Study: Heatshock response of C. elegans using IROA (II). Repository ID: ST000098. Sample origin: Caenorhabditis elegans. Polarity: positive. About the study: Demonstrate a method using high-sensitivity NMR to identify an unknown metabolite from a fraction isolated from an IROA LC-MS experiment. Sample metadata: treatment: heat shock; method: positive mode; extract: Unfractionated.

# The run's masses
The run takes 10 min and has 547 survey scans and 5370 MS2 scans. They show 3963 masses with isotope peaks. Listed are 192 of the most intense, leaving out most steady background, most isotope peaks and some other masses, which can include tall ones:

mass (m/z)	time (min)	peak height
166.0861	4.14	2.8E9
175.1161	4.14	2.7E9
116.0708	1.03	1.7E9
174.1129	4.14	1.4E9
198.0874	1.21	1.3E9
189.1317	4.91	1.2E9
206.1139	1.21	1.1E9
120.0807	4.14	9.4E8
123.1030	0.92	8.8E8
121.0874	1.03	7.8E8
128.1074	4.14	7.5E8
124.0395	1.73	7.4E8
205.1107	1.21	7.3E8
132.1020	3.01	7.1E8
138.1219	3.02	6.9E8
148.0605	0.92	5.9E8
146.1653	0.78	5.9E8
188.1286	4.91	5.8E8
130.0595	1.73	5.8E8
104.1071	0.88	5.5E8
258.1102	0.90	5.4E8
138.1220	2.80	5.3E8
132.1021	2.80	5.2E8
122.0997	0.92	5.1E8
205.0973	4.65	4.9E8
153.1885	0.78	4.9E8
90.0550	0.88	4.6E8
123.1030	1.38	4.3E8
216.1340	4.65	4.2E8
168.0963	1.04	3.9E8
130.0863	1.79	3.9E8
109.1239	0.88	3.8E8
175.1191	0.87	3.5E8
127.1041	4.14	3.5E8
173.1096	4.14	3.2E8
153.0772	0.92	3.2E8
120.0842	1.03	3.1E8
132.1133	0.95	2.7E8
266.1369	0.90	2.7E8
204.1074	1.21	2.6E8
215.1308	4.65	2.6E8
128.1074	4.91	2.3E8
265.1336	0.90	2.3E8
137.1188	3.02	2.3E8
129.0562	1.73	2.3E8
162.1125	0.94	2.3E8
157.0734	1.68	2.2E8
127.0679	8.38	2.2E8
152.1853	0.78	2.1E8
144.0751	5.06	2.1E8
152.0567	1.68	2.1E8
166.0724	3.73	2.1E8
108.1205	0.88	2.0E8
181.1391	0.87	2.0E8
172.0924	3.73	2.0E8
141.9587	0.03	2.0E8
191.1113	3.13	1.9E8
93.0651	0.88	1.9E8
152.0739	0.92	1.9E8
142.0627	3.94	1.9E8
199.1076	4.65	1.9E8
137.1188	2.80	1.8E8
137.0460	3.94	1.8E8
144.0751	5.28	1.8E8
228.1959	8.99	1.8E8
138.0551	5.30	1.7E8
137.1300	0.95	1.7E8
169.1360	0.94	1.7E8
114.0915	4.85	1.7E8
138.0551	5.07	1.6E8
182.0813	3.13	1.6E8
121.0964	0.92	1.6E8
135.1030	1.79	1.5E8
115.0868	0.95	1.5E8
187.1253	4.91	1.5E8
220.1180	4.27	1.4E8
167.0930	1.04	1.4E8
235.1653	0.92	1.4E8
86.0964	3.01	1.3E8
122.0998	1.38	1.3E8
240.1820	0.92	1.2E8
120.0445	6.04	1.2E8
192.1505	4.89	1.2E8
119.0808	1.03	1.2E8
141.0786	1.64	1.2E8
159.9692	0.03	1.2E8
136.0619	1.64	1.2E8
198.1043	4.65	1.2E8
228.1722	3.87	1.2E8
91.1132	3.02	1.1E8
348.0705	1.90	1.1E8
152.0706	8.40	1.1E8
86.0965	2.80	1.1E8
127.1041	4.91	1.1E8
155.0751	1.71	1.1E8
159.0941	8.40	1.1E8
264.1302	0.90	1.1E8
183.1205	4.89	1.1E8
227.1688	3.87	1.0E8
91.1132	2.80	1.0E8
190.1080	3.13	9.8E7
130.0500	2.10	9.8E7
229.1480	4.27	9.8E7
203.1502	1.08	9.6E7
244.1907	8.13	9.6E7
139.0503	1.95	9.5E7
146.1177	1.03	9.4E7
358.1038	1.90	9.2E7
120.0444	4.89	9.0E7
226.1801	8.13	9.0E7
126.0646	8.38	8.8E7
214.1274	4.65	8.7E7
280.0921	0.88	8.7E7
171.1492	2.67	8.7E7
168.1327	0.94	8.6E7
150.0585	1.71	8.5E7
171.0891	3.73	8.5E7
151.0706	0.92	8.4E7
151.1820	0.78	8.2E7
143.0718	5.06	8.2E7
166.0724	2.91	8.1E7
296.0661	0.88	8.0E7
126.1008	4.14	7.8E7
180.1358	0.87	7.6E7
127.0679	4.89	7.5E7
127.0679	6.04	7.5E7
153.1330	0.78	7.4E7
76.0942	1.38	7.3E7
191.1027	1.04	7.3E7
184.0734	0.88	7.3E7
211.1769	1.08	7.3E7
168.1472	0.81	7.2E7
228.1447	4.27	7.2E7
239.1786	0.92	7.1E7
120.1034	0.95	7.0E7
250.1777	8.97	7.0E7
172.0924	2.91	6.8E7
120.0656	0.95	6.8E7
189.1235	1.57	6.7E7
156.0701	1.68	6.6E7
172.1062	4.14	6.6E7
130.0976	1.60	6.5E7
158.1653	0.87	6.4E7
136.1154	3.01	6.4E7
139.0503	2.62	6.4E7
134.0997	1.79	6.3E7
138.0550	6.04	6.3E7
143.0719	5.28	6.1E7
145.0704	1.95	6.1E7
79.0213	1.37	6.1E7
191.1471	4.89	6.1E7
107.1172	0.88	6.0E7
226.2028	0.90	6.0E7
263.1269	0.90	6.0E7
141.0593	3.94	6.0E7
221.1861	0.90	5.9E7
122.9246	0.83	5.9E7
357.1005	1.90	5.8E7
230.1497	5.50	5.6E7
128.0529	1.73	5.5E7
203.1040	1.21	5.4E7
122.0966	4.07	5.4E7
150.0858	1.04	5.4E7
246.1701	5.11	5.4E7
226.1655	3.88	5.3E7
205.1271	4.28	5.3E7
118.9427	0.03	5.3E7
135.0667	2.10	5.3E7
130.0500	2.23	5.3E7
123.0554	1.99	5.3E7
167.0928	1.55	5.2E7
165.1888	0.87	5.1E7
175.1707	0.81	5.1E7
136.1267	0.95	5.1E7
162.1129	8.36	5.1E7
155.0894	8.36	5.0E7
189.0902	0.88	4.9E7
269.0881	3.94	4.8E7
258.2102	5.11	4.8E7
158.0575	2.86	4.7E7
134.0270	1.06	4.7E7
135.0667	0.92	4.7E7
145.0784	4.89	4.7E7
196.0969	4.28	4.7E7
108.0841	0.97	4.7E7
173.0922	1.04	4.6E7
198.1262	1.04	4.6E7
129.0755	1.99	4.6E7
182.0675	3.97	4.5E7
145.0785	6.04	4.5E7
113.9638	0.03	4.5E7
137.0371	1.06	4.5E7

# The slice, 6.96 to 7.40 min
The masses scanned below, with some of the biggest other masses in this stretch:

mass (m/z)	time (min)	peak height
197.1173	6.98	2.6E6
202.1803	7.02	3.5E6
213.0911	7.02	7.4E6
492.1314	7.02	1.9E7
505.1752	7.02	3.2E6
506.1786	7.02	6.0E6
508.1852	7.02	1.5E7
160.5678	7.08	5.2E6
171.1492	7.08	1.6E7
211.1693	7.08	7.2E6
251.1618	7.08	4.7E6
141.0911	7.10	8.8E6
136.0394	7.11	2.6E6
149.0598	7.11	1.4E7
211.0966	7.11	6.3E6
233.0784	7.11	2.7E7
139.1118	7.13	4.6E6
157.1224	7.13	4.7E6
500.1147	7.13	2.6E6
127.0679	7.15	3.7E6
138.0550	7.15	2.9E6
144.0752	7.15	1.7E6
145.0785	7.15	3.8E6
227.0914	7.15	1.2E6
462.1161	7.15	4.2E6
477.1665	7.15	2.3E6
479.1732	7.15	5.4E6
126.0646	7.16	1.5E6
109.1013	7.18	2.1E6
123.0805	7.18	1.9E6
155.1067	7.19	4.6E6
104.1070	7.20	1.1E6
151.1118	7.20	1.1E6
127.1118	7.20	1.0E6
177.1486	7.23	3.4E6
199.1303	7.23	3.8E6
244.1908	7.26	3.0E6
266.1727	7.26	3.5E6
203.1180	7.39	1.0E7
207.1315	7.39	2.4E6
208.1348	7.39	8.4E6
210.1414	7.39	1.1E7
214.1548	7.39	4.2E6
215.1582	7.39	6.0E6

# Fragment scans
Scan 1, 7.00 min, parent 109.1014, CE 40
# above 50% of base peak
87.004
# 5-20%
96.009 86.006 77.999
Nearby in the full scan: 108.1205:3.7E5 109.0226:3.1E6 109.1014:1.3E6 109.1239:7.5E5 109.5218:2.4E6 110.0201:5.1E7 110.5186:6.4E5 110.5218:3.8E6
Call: Best ion formula, uncertain: C8H13+. The call may need more than this one scan. Some main peaks are unassigned, so the spectrum may be mixed. The spectrum may be mixed.

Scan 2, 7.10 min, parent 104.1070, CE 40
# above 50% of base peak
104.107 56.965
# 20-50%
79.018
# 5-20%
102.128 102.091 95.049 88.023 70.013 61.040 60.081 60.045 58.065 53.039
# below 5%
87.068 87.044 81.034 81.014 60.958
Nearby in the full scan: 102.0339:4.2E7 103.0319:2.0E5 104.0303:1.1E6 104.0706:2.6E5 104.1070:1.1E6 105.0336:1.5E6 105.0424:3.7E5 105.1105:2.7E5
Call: Losses from the precursor: C2H6O to 58.065. Low-mass fragments fit 102.091 C5H12NO+, 60.081 C3H10N+, 60.045 C2H6NO+, 58.065 C3H8N+. The spectrum may be mixed.

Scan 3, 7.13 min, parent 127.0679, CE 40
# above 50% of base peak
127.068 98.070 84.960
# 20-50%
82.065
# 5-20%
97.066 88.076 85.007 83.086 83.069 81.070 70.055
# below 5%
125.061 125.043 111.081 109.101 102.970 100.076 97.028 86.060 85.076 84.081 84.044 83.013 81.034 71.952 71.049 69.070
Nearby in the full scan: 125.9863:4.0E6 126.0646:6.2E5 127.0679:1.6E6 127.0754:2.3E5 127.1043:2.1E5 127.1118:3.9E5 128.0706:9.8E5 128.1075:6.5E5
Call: Unassigned.

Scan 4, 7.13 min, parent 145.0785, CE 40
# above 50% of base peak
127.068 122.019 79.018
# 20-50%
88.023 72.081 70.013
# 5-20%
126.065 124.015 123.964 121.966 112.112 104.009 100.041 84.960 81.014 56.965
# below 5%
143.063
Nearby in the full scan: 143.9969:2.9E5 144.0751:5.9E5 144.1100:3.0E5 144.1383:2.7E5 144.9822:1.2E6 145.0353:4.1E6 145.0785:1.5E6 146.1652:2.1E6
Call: Losses from the precursor: H2O to 127.068. Low-mass fragments fit 72.081 C4H10N+. The spectrum may be mixed.

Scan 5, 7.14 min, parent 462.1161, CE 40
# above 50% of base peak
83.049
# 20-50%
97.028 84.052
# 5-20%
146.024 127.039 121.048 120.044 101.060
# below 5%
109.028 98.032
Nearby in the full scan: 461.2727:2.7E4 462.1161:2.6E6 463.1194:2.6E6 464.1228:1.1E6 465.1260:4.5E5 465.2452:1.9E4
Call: Low-mass fragments fit 127.039 C6H7O3+, 101.060 C5H9O2+, 97.028 C5H5O2+, 83.049 C5H7O+.

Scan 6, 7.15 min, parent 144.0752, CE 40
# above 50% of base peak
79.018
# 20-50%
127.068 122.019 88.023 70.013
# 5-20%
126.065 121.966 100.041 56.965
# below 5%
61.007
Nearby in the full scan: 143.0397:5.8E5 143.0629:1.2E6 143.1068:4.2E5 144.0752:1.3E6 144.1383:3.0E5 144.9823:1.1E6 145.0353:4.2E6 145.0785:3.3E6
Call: Losses from the precursor: H2O to 126.065.

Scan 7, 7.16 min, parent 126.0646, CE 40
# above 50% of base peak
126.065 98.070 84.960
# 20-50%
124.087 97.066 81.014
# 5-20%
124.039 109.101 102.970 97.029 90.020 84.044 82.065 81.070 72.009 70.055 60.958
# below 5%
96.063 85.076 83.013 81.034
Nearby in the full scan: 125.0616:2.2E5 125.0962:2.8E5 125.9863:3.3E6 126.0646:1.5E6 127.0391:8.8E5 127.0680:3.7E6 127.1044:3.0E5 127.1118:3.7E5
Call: Losses from the precursor: CO to 98.070. Low-mass fragments fit 84.044 C4H6NO+, 82.065 C5H8N+. The spectrum may be mixed.

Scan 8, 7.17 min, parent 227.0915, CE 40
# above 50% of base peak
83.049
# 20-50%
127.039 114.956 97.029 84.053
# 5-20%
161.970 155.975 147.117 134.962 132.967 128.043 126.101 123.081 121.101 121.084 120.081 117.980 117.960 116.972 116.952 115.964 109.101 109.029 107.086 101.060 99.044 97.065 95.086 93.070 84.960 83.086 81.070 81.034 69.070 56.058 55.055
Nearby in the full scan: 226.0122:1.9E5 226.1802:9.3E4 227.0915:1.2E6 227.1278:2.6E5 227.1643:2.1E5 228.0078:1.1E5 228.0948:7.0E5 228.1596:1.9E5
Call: Low-mass fragments fit 127.039 C6H7O3+, 123.081 C8H11O+, 121.101 C9H13+, 120.081 C8H10N+, 109.101 C8H13+, 109.029 C6H5O2+, 107.086 C8H11+, 101.060 C5H9O2+, 99.044 C5H7O2+, 97.065 C6H9O+, 97.029 C5H5O2+, 95.086 C7H11+, 93.070 C7H9+, 83.086 C6H11+, 83.049 C5H7O+, 81.070 C6H9+, 81.034 C5H5O+, 69.070 C5H9+, 55.055 C4H7+.

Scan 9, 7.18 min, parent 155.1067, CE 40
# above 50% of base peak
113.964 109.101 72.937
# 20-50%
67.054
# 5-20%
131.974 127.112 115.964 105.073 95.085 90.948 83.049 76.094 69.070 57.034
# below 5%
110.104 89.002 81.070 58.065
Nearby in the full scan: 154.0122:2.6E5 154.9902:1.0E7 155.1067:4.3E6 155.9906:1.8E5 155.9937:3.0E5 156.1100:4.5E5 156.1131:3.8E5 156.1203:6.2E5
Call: C9H15O2+; most likely C9H14O2 as [M+H]+. No structure assigned. Some main peaks are unassigned, so the spectrum may be mixed. The spectrum may be mixed.

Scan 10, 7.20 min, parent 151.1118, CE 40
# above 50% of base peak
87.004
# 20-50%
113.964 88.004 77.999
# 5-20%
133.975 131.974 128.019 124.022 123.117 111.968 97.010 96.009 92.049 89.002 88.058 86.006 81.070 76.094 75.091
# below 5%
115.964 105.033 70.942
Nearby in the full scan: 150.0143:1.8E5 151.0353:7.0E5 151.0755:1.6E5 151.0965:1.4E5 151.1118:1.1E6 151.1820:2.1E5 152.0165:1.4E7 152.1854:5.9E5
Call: Best ion formula, uncertain: C10H15O+. Some main peaks are unassigned, so the spectrum may be mixed. The spectrum may be mixed.

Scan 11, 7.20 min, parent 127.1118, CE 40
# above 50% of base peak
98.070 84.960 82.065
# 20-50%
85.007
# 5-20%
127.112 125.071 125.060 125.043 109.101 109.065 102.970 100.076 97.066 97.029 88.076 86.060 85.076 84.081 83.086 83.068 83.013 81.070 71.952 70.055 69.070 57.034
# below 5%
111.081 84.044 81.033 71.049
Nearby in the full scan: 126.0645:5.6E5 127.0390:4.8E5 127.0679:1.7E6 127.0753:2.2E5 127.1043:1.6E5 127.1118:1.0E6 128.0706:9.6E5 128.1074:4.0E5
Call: C8H15O+; most likely C8H14O as [M+H]+. No structure assigned. Some main peaks are unassigned, so the spectrum may be mixed. The spectrum may be mixed.

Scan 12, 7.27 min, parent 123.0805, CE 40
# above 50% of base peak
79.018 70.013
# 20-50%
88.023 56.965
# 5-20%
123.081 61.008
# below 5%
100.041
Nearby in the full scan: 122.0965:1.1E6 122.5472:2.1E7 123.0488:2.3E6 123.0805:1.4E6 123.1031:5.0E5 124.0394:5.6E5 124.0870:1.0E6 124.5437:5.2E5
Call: C8H11O+; most likely C8H10O as [M+H]+. No structure assigned. Some main peaks are unassigned, so the spectrum may be mixed. The spectrum may be mixed.

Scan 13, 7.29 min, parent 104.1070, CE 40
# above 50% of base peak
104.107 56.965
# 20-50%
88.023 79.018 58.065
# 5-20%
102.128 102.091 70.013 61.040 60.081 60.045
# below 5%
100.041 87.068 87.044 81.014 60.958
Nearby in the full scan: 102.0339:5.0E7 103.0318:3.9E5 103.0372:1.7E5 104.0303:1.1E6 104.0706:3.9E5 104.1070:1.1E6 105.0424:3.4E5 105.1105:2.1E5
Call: Losses from the precursor: C2H6O to 58.065. Low-mass fragments fit 102.091 C5H12NO+, 60.081 C3H10N+, 60.045 C2H6NO+, 58.065 C3H8N+. The spectrum may be mixed.

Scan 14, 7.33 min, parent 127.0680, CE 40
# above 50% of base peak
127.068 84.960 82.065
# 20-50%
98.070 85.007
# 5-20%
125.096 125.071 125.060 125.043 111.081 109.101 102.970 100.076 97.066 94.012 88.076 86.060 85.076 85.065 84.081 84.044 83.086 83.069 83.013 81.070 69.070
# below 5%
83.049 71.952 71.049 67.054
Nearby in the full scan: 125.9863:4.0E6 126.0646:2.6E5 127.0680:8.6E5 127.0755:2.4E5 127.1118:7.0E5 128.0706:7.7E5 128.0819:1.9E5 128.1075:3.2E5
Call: No confident match or formula. The spectrum may be mixed.

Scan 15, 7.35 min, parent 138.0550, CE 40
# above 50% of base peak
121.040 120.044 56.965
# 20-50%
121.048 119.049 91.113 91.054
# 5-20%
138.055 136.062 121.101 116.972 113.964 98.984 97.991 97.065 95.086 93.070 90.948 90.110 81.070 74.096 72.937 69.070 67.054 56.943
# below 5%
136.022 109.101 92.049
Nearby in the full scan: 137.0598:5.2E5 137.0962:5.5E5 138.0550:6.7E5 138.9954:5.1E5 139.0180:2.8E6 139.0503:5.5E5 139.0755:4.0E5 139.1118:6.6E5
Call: Losses from the precursor: H2O to 120.044. Low-mass fragments fit 91.054 C7H7+, 67.054 C5H7+.

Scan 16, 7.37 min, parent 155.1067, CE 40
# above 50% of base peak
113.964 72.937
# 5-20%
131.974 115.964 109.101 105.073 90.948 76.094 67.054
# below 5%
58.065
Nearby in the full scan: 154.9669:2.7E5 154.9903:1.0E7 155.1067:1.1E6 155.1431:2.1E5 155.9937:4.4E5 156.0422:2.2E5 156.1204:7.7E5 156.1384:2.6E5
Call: C9H15O2+; most likely C9H14O2 as [M+H]+. No structure assigned. Some main peaks are unassigned, so the spectrum may be mixed. The spectrum may be mixed.

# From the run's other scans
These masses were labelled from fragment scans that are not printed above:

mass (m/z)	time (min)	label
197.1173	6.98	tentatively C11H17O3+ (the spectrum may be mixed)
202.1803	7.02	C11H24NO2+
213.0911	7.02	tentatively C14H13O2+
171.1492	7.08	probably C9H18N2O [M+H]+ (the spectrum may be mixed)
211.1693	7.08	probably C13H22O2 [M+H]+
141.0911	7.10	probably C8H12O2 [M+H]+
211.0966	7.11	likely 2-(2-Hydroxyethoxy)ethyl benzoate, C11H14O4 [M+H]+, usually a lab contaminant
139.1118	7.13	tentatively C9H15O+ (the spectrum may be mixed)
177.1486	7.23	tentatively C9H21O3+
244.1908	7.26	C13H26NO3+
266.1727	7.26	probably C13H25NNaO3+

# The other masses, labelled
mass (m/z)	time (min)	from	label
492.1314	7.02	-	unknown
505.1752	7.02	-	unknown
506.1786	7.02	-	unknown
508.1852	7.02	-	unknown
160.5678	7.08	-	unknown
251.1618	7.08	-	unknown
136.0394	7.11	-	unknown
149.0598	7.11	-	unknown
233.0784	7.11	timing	probably [M+Na]+ of the molecule that gives 211.0966 (likely 2-(2-Hydroxyethoxy)ethyl benzoate), usually a lab contaminant
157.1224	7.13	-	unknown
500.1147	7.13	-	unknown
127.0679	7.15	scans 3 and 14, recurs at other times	unknown (perhaps background, or a peak's tail)
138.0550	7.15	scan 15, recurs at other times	unknown (perhaps background, or a peak's tail)
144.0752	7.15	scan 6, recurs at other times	unknown (perhaps background, or a peak's tail)
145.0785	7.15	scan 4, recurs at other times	unknown (perhaps background, or a peak's tail)
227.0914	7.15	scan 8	unknown
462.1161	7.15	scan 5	unknown
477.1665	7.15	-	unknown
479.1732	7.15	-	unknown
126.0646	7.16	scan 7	unknown
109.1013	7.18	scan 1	tentatively C8H13+ (the spectrum may be mixed)
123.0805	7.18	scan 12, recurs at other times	probably C8H10O [M+H]+ (the spectrum may be mixed) (perhaps background, or a peak's tail)
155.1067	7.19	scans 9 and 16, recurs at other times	probably C9H14O2 [M+H]+ (the spectrum may be mixed) (perhaps background, or a peak's tail)
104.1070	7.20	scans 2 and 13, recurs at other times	unknown (perhaps background, or a peak's tail)
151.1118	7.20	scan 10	tentatively C10H15O+ (the spectrum may be mixed)
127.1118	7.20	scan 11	probably C8H14O [M+H]+ (the spectrum may be mixed)
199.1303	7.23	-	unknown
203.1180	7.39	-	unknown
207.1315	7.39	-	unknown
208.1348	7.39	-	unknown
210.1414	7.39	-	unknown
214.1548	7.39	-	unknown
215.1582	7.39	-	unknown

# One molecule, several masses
- At 7.11 min, 2 masses probably come from one molecule, likely 2-(2-Hydroxyethoxy)ethyl benzoate (C11H14O4), usually a lab contaminant: 211.0966 [M+H]+ and 233.0784 [M+Na]+.